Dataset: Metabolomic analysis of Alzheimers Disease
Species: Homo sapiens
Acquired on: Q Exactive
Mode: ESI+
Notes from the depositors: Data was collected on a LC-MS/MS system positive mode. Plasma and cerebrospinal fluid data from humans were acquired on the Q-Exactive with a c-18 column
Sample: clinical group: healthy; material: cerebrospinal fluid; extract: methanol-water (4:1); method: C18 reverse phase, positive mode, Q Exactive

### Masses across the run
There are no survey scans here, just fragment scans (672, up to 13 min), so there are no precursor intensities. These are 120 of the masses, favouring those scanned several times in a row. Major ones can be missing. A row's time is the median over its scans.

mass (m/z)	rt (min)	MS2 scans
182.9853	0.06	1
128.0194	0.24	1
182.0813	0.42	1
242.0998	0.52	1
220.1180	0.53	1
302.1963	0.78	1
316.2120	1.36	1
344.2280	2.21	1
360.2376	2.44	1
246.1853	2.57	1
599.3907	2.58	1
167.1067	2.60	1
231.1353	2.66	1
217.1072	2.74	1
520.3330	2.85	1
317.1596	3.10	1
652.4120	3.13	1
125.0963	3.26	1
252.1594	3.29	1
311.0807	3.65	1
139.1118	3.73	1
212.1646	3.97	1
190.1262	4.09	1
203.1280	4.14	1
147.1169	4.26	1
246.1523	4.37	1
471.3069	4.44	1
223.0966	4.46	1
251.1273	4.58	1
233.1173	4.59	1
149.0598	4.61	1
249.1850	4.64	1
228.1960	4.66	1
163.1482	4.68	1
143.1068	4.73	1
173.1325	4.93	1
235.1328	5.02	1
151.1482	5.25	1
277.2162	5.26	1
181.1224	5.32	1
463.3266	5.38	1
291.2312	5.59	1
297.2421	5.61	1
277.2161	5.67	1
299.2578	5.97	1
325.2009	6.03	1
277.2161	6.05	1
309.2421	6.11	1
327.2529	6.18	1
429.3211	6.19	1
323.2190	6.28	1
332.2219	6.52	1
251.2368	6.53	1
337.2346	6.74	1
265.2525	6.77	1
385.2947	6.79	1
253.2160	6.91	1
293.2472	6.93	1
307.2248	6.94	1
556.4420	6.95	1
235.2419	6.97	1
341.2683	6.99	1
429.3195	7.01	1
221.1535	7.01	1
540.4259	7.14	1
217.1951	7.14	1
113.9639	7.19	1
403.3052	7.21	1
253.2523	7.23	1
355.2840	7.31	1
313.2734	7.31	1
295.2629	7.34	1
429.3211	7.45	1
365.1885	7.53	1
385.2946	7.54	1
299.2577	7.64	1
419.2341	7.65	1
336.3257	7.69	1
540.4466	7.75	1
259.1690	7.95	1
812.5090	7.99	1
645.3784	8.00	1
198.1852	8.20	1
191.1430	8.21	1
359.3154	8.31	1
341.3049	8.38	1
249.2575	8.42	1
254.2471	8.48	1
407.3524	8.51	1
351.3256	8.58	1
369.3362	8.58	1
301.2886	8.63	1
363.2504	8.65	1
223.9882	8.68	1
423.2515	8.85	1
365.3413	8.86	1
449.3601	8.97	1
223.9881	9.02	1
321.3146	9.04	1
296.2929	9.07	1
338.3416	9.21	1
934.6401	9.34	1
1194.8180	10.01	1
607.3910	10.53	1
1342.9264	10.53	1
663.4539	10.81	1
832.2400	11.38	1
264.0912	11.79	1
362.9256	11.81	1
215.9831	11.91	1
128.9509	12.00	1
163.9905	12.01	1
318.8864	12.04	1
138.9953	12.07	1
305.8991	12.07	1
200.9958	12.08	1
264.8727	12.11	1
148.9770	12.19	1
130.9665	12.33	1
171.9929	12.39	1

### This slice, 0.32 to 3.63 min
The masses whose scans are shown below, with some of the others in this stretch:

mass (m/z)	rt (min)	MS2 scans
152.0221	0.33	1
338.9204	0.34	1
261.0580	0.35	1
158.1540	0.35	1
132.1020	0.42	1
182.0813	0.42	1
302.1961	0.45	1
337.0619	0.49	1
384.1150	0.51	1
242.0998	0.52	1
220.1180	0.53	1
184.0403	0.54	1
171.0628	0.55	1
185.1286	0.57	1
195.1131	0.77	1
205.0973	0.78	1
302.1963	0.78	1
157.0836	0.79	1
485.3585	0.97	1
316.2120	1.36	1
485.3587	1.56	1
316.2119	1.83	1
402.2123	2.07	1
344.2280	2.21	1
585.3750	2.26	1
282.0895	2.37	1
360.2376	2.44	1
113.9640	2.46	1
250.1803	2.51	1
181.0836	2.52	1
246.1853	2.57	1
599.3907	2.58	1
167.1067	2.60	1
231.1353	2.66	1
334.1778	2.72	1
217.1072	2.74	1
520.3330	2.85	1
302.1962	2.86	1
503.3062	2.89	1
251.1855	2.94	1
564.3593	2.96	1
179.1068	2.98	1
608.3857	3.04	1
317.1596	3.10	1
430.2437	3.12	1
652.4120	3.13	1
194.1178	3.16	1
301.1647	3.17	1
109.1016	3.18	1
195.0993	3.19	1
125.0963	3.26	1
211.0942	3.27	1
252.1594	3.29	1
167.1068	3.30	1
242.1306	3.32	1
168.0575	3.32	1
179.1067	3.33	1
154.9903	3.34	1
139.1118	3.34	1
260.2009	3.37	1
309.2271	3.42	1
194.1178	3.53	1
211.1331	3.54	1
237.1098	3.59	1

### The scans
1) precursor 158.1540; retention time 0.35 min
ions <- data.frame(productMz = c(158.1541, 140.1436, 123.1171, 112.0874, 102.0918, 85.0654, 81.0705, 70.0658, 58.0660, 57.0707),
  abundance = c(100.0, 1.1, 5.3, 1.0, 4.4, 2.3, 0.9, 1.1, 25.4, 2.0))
[M+H]+ of C9H19NO, probably 2,2,6,6-Tetramethyl-4-piperidinol, CC1(C)CC(O)CC(C)(C)N1.
Candidates for C9H19NO [M+H]+, with the chance of each:
- 2,2,6,6-Tetramethyl-4-piperidinol, CC1(C)CC(O)CC(C)(C)N1, p=0.77
- not listed, p=0.23
Peak assignments:
- m/z 57.0707 C4H9+
- m/z 58.0660 C3H8N+
- m/z 70.0658 C4H8N+
- m/z 85.0654 C5H9O+
- m/z 102.0918 C5H12NO+
- m/z 140.1436 C9H18N+
- m/z 158.1541 C9H20NO+ precursor

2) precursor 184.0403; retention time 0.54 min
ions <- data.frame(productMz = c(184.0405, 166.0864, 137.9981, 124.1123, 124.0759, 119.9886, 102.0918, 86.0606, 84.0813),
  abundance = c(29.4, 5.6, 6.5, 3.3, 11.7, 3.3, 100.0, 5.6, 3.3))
No annotation.

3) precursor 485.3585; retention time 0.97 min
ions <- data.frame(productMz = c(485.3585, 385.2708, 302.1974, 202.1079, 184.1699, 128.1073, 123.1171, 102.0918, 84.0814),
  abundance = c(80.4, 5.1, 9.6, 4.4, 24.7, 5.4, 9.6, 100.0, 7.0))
[M+H]+ of C26H48N2O6; a weak lead is CC1(C)CC(OC(=O)CCC(=O)OC2CC(C)(C)N(CCO)C(C)(C)C2)CC(C)(C)N1CCO or something close to it.
Candidates for C26H48N2O6 [M+H]+, with the chance of each:
- CC1(C)CC(OC(=O)CCC(=O)OC2CC(C)(C)N(CCO)C(C)(C)C2)CC(C)(C)N1CCO, p=0.42
- CCON1C(C)(C)CC(OC(=O)CCC(=O)OC2CC(C)(C)N(OCC)C(C)(C)C2)CC1(C)C, p=0.04
- not listed, p=0.54
Peak assignments:
- m/z 84.0814 C5H10N+
- m/z 102.0918 C5H12NO+
- m/z 128.1073 C7H14NO+
- m/z 184.1699 C11H22NO+
- m/z 202.1079 C9H16NO4+
- m/z 302.1974 C15H28NO5+
- m/z 385.2708 C20H37N2O5+
- m/z 485.3585 C26H49N2O6+ precursor

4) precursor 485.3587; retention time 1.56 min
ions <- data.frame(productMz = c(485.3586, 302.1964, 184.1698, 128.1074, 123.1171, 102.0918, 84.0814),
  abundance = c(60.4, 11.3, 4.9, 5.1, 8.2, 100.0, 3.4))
[M+H]+ of C26H48N2O6; a weak lead is CC1(C)CC(OC(=O)CCC(=O)OC2CC(C)(C)N(CCO)C(C)(C)C2)CC(C)(C)N1CCO or something close to it.
Candidates for C26H48N2O6 [M+H]+, with the chance of each:
- CC1(C)CC(OC(=O)CCC(=O)OC2CC(C)(C)N(CCO)C(C)(C)C2)CC(C)(C)N1CCO, p=0.42
- CCON1C(C)(C)CC(OC(=O)CCC(=O)OC2CC(C)(C)N(OCC)C(C)(C)C2)CC1(C)C, p=0.04
- not listed, p=0.54
Peak assignments:
- m/z 102.0918 C5H12NO+
- m/z 128.1074 C7H14NO+
- m/z 184.1698 C11H22NO+
- m/z 302.1964 C15H28NO5+
- m/z 485.3586 C26H49N2O6+ precursor

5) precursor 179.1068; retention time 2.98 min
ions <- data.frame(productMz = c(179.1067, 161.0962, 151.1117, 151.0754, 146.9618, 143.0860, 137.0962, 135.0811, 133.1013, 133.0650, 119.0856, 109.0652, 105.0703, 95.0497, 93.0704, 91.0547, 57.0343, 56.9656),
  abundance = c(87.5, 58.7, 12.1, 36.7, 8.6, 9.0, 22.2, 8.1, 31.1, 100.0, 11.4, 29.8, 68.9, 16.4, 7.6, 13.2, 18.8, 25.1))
Ion C11H15O2+, likely [M+H]+ of C11H14O2; structure open.
Peak assignments:
- m/z 57.0343 C3H5O+
- m/z 91.0547 C7H7+
- m/z 93.0704 C7H9+
- m/z 95.0497 C6H7O+
- m/z 105.0703 C8H9+
- m/z 109.0652 C7H9O+
- m/z 119.0856 C9H11+
- m/z 133.0650 C9H9O+
- m/z 133.1013 C10H13+
- m/z 135.0811 C9H11O+
- m/z 137.0962 C9H13O+
- m/z 143.0860 C11H11+
- m/z 151.0754 C9H11O2+
- m/z 151.1117 C10H15O+
- m/z 161.0962 C11H13O+
- m/z 179.1067 C11H15O2+ precursor

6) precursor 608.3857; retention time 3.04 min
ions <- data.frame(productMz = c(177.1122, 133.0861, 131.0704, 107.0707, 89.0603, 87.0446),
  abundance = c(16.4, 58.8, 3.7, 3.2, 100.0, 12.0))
Tentative: HO-PEG13-OH (C26H54O14, [M+NH4]+), OCCOCCOCCOCCOCCOCCOCCOCCOCCOCCOCCOCCOCCO, or a close isomer.
Peak assignments:
- m/z 87.0446 C4H7O2+
- m/z 89.0603 C4H9O2+
- m/z 133.0861 C6H13O3+
- m/z 177.1122 C8H17O4+

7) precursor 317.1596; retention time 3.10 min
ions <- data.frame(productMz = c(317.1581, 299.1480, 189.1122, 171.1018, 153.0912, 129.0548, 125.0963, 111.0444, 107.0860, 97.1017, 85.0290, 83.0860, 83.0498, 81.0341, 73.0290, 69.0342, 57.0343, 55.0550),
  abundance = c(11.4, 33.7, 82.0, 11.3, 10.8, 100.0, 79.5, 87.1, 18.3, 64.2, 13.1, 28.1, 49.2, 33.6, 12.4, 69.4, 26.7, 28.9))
Ion formula C15H25O7+; adduct and structure open.
Peak assignments:
- m/z 55.0550 C4H7+
- m/z 57.0343 C3H5O+
- m/z 69.0342 C4H5O+
- m/z 73.0290 C3H5O2+
- m/z 81.0341 C5H5O+
- m/z 83.0498 C5H7O+
- m/z 83.0860 C6H11+
- m/z 85.0290 C4H5O2+
- m/z 97.1017 C7H13+
- m/z 107.0860 C8H11+
- m/z 111.0444 C6H7O2+
- m/z 125.0963 C8H13O+
- m/z 129.0548 C6H9O3+
- m/z 153.0912 C9H13O2+
- m/z 171.1018 C9H15O3+
- m/z 189.1122 C9H17O4+
- m/z 317.1581 C15H25O7+ precursor

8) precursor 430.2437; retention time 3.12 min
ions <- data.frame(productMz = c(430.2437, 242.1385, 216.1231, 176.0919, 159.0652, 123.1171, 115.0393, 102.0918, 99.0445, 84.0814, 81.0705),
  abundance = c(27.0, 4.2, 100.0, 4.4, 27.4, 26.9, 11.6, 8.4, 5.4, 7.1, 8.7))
[M+H]+ of C21H35NO8, probably COC(=O)CCC(=O)OCCN1C(C)(C)CC(OC(=O)CCC(=O)OC)CC1(C)C.
Candidates for C21H35NO8 [M+H]+, with the chance of each:
- COC(=O)CCC(=O)OCCN1C(C)(C)CC(OC(=O)CCC(=O)OC)CC1(C)C, p=0.78
- not listed, p=0.22
Peak assignments:
- m/z 81.0705 C6H9+
- m/z 84.0814 C5H10N+ tetrahydropyridinium (piperidine type)
- m/z 99.0445 C5H7O2+
- m/z 102.0918 C5H12NO+
- m/z 115.0393 C5H7O3+ (piece *C(=O)CCC(=O)OC)
- m/z 159.0652 C7H11O4+ (piece *CCOC(=O)CCC(=O)OC)
- m/z 176.0919 C7H14NO4+
- m/z 216.1231 C10H18NO4+
- m/z 430.2437 C21H36NO8+ precursor

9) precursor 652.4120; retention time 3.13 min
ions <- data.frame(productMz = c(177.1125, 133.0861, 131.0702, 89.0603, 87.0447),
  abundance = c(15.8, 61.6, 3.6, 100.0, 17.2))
[M+NH4]+ of C28H58O15. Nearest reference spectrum HO-PEG14-OH, OCCOCCOCCOCCOCCOCCOCCOCCOCCOCCOCCOCCOCCOCCO; the fit is partial, so an isomer is as likely.
Peak assignments:
- m/z 87.0447 C4H7O2+
- m/z 89.0603 C4H9O2+
- m/z 131.0702 C6H11O3+
- m/z 133.0861 C6H13O3+
- m/z 177.1125 C8H17O4+

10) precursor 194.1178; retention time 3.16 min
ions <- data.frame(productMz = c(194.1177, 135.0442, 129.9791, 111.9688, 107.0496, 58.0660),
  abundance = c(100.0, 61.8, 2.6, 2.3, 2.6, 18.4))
Tentatively (4-carboxyphenyl)methyl-trimethylazanium, C[N+](C)(C)Cc1ccc(C(=O)O)cc1 (C11H16NO2, [M]+).
Candidates for C11H16NO2 [M]+, with the chance of each:
- (4-carboxyphenyl)methyl-trimethylazanium, C[N+](C)(C)Cc1ccc(C(=O)O)cc1, p=0.58
- (3-carboxyphenyl)methyl-trimethylazanium, C[N+](C)(C)Cc1cccc(C(=O)O)c1, p=0.06
- not listed, p=0.36
Peak assignments:
- m/z 58.0660 C3H8N+
- m/z 107.0496 C7H7O+
- m/z 135.0442 C8H7O2+
- m/z 194.1177 C11H16NO2+ precursor

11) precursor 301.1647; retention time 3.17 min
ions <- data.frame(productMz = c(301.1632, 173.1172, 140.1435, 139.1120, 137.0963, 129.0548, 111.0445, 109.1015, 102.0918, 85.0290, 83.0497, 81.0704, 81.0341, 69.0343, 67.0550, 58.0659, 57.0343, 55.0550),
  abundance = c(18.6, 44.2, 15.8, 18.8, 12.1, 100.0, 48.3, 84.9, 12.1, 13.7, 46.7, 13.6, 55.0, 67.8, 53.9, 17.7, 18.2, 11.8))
Ion formula C15H25O6+; adduct and structure open.
Peak assignments:
- m/z 55.0550 C4H7+
- m/z 57.0343 C3H5O+
- m/z 67.0550 C5H7+
- m/z 69.0343 C4H5O+
- m/z 81.0341 C5H5O+
- m/z 81.0704 C6H9+
- m/z 83.0497 C5H7O+
- m/z 85.0290 C4H5O2+
- m/z 109.1015 C8H13+
- m/z 111.0445 C6H7O2+
- m/z 129.0548 C6H9O3+
- m/z 137.0963 C9H13O+
- m/z 139.1120 C9H15O+
- m/z 173.1172 C9H17O3+
- m/z 301.1632 C15H25O6+ precursor

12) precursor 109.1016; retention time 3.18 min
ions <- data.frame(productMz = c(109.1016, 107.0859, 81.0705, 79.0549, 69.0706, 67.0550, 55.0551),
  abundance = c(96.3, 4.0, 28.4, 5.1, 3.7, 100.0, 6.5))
Ion formula C8H13+; adduct and structure open.
Peak assignments:
- m/z 55.0551 C4H7+
- m/z 67.0550 C5H7+
- m/z 79.0549 C6H7+
- m/z 81.0705 C6H9+
- m/z 109.1016 C8H13+ precursor

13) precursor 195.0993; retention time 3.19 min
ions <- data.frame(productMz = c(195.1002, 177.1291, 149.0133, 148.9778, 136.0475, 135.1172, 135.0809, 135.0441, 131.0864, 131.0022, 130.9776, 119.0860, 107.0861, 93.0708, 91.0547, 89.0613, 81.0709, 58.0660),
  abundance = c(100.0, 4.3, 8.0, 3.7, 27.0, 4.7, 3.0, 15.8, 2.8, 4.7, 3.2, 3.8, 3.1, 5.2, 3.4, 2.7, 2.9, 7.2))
Ion formula probably C9H16NaO3+. The call may need more than this one scan.

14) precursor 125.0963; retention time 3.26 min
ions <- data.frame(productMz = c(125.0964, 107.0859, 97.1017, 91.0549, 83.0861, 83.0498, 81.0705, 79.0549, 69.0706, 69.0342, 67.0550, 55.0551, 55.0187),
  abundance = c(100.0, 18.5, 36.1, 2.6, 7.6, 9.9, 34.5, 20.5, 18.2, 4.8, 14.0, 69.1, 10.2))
Ion C8H13O+, likely [M+H]+ of C8H12O; structure open.
Peak assignments:
- m/z 55.0187 C3H3O+
- m/z 55.0551 C4H7+
- m/z 67.0550 C5H7+
- m/z 69.0342 C4H5O+
- m/z 69.0706 C5H9+
- m/z 79.0549 C6H7+
- m/z 81.0705 C6H9+
- m/z 83.0498 C5H7O+
- m/z 83.0861 C6H11+
- m/z 97.1017 C7H13+
- m/z 107.0859 C8H11+
- m/z 125.0964 C8H13O+ precursor

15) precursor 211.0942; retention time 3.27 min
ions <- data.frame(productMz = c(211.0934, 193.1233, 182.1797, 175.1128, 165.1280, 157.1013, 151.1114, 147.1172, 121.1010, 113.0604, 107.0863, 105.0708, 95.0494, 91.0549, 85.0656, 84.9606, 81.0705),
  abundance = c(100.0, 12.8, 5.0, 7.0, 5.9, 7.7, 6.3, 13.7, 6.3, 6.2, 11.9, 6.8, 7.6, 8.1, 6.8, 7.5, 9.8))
Ion formula probably C9H16NaO4+. This scan alone may not settle the call.

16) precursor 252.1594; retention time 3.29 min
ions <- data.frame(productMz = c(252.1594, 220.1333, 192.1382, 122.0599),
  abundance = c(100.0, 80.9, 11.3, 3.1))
Ion C14H22NO3+, likely [M+H]+ of C14H21NO3; structure open.
Candidates for C14H21NO3 [M+H]+, with the chance of each:
- COC(=O)CCCCCCCc1ccc(O)cn1 (in silico), p=0.10
- not listed, p=0.90
Peak assignments:
- m/z 192.1382 C12H18NO+
- m/z 220.1333 C13H18NO2+
- m/z 252.1594 C14H22NO3+ precursor

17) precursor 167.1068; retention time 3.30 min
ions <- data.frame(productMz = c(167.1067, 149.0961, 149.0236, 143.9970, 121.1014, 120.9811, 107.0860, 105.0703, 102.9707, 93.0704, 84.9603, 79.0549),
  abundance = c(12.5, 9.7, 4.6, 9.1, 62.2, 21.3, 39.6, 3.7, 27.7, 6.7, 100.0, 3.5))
Ion formula C10H15O2+; adduct and structure open. Much of the strong signal is not assigned to this ion.

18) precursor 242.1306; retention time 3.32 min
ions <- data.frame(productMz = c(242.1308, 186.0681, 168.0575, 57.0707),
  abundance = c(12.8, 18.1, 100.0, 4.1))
[M+H]+, C13H20ClNO, CC(NC(C)(C)C)C(O)c1cccc(Cl)c1, threo-Dihydrobupropion [level 2].
Peak assignments:
- m/z 57.0707 C4H9+ (piece *C(C)(C)C)
- m/z 168.0575 C9H11ClN+
- m/z 186.0681 C9H13ClNO+ (piece *NC(C)C(O)c1cccc(Cl)c1)
- m/z 242.1308 C13H21ClNO+ precursor

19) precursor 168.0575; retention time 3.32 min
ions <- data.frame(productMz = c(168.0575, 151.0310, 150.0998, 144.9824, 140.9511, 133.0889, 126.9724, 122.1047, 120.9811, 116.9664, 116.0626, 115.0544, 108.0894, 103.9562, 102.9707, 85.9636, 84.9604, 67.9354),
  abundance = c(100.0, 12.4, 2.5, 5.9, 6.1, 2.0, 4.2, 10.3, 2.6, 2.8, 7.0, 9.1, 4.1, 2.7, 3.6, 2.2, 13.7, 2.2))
Ion formula C9H11ClN+; adduct and structure open. Possibly formed in the source.

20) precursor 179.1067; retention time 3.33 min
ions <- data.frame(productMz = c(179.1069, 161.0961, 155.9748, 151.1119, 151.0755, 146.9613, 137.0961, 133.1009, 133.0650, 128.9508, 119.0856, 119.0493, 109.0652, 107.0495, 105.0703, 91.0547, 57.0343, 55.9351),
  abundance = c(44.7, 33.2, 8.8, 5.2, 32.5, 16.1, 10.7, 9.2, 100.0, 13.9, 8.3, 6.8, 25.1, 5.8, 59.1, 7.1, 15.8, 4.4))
Ion C11H15O2+, likely [M+H]+ of C11H14O2; structure open.
Peak assignments:
- m/z 57.0343 C3H5O+
- m/z 91.0547 C7H7+
- m/z 105.0703 C8H9+
- m/z 107.0495 C7H7O+
- m/z 109.0652 C7H9O+
- m/z 119.0493 C8H7O+
- m/z 119.0856 C9H11+
- m/z 133.0650 C9H9O+
- m/z 133.1009 C10H13+
- m/z 137.0961 C9H13O+
- m/z 151.0755 C9H11O2+
- m/z 151.1119 C10H15O+
- m/z 161.0961 C11H13O+
- m/z 179.1069 C11H15O2+ precursor

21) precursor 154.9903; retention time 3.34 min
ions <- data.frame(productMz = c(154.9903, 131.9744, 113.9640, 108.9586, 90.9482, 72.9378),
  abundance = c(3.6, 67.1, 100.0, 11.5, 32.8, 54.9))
Reads as inorganic or metal-containing ion.

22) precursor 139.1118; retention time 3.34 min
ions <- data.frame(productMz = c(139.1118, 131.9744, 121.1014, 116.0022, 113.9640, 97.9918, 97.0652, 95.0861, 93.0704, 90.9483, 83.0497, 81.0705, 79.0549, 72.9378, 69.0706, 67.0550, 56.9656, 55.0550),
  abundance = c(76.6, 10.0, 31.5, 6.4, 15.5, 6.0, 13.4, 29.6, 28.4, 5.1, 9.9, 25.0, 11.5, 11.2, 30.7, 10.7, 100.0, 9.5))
Ion formula C9H15O+; adduct and structure open.
Candidates, with the chance of each:
- Trans,cis-2,6-Nonadienal, CCC=CCCC=CC=O as [M+H]+, p=0.10
- 4-Hydroxynonenal, CCCCCC(O)C=CC=O as [M+H-H2O]+, p=0.05
- 2-prop-2-enylcyclohexan-1-one, C=CCC1CCCCC1=O as [M+H]+, p=0.03
- not listed, p=0.82
Peak assignments:
- m/z 55.0550 C4H7+
- m/z 67.0550 C5H7+
- m/z 69.0706 C5H9+
- m/z 79.0549 C6H7+
- m/z 81.0705 C6H9+
- m/z 83.0497 C5H7O+
- m/z 93.0704 C7H9+
- m/z 95.0861 C7H11+
- m/z 97.0652 C6H9O+
- m/z 121.1014 C9H13+
- m/z 139.1118 C9H15O+ precursor

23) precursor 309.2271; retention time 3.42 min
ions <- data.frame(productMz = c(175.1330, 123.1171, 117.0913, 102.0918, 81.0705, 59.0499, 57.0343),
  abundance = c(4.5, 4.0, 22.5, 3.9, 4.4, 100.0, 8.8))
Ion C15H33O6+, likely [M+H]+ of C15H32O6; structure open.
Candidates for C15H32O6 [M+H]+, with the chance of each:
- PPG (5), CC(O)COC(C)COC(C)COC(C)COC(C)CO, p=0.28
- CC(O)COCC(C)OC(C)COCC(C)OC(C)CO, p=0.08
- CC(O)COC(C)COCC(C)OCC(C)OCC(C)O, p=0.04
- OCCCOCCCOCCCOCCCOCCCO, p=0.03
- not listed, p=0.57
Peak assignments:
- m/z 57.0343 C3H5O+
- m/z 59.0499 C3H7O+
- m/z 81.0705 C6H9+
- m/z 117.0913 C6H13O2+
- m/z 175.1330 C9H19O3+

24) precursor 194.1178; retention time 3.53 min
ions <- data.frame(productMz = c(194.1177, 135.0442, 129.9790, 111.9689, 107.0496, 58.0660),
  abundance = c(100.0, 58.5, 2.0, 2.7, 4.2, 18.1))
Tentatively (4-carboxyphenyl)methyl-trimethylazanium, C[N+](C)(C)Cc1ccc(C(=O)O)cc1 (C11H16NO2, [M]+).
Candidates for C11H16NO2 [M]+, with the chance of each:
- (4-carboxyphenyl)methyl-trimethylazanium, C[N+](C)(C)Cc1ccc(C(=O)O)cc1, p=0.58
- (3-carboxyphenyl)methyl-trimethylazanium, C[N+](C)(C)Cc1cccc(C(=O)O)c1, p=0.06
- not listed, p=0.36
Peak assignments:
- m/z 58.0660 C3H8N+
- m/z 107.0496 C7H7O+
- m/z 135.0442 C8H7O2+
- m/z 194.1177 C11H16NO2+ precursor

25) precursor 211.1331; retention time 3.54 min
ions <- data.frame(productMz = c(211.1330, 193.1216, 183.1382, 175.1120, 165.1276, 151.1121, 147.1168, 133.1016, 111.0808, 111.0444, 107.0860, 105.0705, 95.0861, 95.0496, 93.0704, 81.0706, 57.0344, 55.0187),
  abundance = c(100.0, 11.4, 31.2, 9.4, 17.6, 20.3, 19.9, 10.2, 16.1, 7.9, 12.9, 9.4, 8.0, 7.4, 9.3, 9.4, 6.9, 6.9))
Ion formula C12H19O3+; adduct and structure open.
Peak assignments:
- m/z 55.0187 C3H3O+
- m/z 57.0344 C3H5O+
- m/z 81.0706 C6H9+
- m/z 93.0704 C7H9+
- m/z 95.0496 C6H7O+
- m/z 95.0861 C7H11+
- m/z 105.0705 C8H9+
- m/z 107.0860 C8H11+
- m/z 111.0444 C6H7O2+
- m/z 111.0808 C7H11O+
- m/z 133.1016 C10H13+
- m/z 147.1168 C11H15+
- m/z 151.1121 C10H15O+
- m/z 165.1276 C11H17O+
- m/z 175.1120 C12H15O+
- m/z 183.1382 C11H19O2+
- m/z 211.1330 C12H19O3+ precursor

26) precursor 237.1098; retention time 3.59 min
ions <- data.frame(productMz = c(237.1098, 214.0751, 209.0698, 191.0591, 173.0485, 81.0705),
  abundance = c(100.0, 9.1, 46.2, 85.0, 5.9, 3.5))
Ion formula C11H18NaO4+; adduct and structure open. This ion alone may not settle the call. Much of the strong signal is not assigned to this ion.

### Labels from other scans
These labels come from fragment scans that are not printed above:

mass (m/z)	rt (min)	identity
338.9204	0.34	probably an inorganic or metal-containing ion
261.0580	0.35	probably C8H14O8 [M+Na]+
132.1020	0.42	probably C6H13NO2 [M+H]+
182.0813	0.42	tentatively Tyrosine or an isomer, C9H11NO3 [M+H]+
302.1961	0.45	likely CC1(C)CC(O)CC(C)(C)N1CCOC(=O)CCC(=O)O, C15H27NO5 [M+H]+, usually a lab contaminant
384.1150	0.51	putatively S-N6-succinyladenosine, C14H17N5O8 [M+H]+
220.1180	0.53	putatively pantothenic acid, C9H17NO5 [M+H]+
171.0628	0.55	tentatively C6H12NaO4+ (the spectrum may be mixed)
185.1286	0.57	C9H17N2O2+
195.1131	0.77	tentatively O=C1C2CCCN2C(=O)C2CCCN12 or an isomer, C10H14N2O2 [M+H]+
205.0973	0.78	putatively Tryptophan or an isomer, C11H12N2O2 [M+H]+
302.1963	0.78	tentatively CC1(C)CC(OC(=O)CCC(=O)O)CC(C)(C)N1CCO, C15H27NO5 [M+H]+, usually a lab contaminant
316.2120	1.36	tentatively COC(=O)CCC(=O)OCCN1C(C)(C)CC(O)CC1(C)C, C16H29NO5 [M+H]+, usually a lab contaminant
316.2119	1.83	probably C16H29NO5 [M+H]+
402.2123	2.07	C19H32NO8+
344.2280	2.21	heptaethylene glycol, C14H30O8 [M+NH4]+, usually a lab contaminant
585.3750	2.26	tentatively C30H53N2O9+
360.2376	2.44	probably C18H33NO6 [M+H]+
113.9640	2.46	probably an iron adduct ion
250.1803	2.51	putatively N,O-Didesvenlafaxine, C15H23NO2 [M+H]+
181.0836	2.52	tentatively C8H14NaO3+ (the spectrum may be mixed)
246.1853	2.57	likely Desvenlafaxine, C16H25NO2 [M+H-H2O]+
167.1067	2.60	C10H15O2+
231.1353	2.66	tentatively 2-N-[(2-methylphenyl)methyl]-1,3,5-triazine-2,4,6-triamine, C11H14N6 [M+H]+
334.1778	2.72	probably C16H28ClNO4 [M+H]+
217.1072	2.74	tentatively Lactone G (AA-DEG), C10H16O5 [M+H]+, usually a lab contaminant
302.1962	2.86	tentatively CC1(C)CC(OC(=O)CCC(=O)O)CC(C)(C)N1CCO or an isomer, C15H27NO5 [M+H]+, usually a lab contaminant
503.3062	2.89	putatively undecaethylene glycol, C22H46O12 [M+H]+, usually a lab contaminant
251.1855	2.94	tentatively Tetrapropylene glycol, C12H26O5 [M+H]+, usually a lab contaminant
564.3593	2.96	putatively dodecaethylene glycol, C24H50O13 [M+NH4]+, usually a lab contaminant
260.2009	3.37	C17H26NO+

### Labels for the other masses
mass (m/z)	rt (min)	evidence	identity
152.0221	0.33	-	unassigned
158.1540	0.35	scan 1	likely 2,2,6,6-Tetramethyl-4-piperidinol, C9H19NO [M+H]+, usually a lab contaminant
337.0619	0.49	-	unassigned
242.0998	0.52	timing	probably [M+Na]+ of the molecule that gives 220.1180 (putatively pantothenic acid)
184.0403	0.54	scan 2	unassigned
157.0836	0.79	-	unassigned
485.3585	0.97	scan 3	tentatively CC1(C)CC(OC(=O)CCC(=O)OC2CC(C)(C)N(CCO)C(C)(C)C2)CC(C)(C)N1CCO or an isomer, C26H48N2O6 [M+H]+, usually a lab contaminant
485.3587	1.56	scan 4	tentatively CC1(C)CC(OC(=O)CCC(=O)OC2CC(C)(C)N(CCO)C(C)(C)C2)CC(C)(C)N1CCO or an isomer, C26H48N2O6 [M+H]+, usually a lab contaminant
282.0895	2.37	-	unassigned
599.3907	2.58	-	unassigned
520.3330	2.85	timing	probably [M+NH4]+ of the molecule that gives 503.3062 (putatively undecaethylene glycol), usually a lab contaminant
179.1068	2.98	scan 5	probably C11H14O2 [M+H]+
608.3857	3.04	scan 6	tentatively HO-PEG13-OH or an isomer, C26H54O14 [M+NH4]+, usually a lab contaminant
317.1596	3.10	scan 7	C15H25O7+
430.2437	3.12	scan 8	likely COC(=O)CCC(=O)OCCN1C(C)(C)CC(OC(=O)CCC(=O)OC)CC1(C)C, C21H35NO8 [M+H]+, usually a lab contaminant
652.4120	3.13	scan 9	tentatively HO-PEG14-OH or an isomer, C28H58O15 [M+NH4]+, usually a lab contaminant
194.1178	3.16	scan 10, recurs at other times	tentatively (4-carboxyphenyl)methyl-trimethylazanium, C11H16NO2 [M]+, usually a lab contaminant (perhaps background, or a peak's tail)
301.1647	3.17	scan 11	C15H25O6+
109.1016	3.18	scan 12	C8H13+
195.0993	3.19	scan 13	tentatively C9H16NaO3+
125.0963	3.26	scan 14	probably C8H12O [M+H]+
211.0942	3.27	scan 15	tentatively C9H16NaO4+
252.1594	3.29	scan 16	probably C14H21NO3 [M+H]+
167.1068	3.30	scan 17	probably C10H15O2+ (the spectrum may be mixed)
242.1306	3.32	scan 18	putatively threo-Dihydrobupropion, C13H20ClNO [M+H]+
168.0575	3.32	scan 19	probably C9H11ClN+
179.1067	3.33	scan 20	probably C11H14O2 [M+H]+
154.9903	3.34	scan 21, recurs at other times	probably an inorganic or metal-containing ion (perhaps background, or a peak's tail)
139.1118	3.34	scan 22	C9H15O+
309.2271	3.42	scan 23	probably C15H32O6 [M+H]+
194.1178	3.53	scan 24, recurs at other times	tentatively (4-carboxyphenyl)methyl-trimethylazanium, C11H16NO2 [M]+, usually a lab contaminant (perhaps background, or a peak's tail)
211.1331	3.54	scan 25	C12H19O3+
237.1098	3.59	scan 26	probably C11H18NaO4+ (the spectrum may be mixed)

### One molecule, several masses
- At 0.53 min, 2 masses probably come from one molecule, putatively pantothenic acid (C9H17NO5): 220.1180 [M+H]+ and 242.0998 [M+Na]+.
- At 2.89 min, 2 masses probably come from one molecule, putatively undecaethylene glycol (C22H46O12), usually a lab contaminant: 503.3062 [M+H]+ and 520.3330 [M+NH4]+.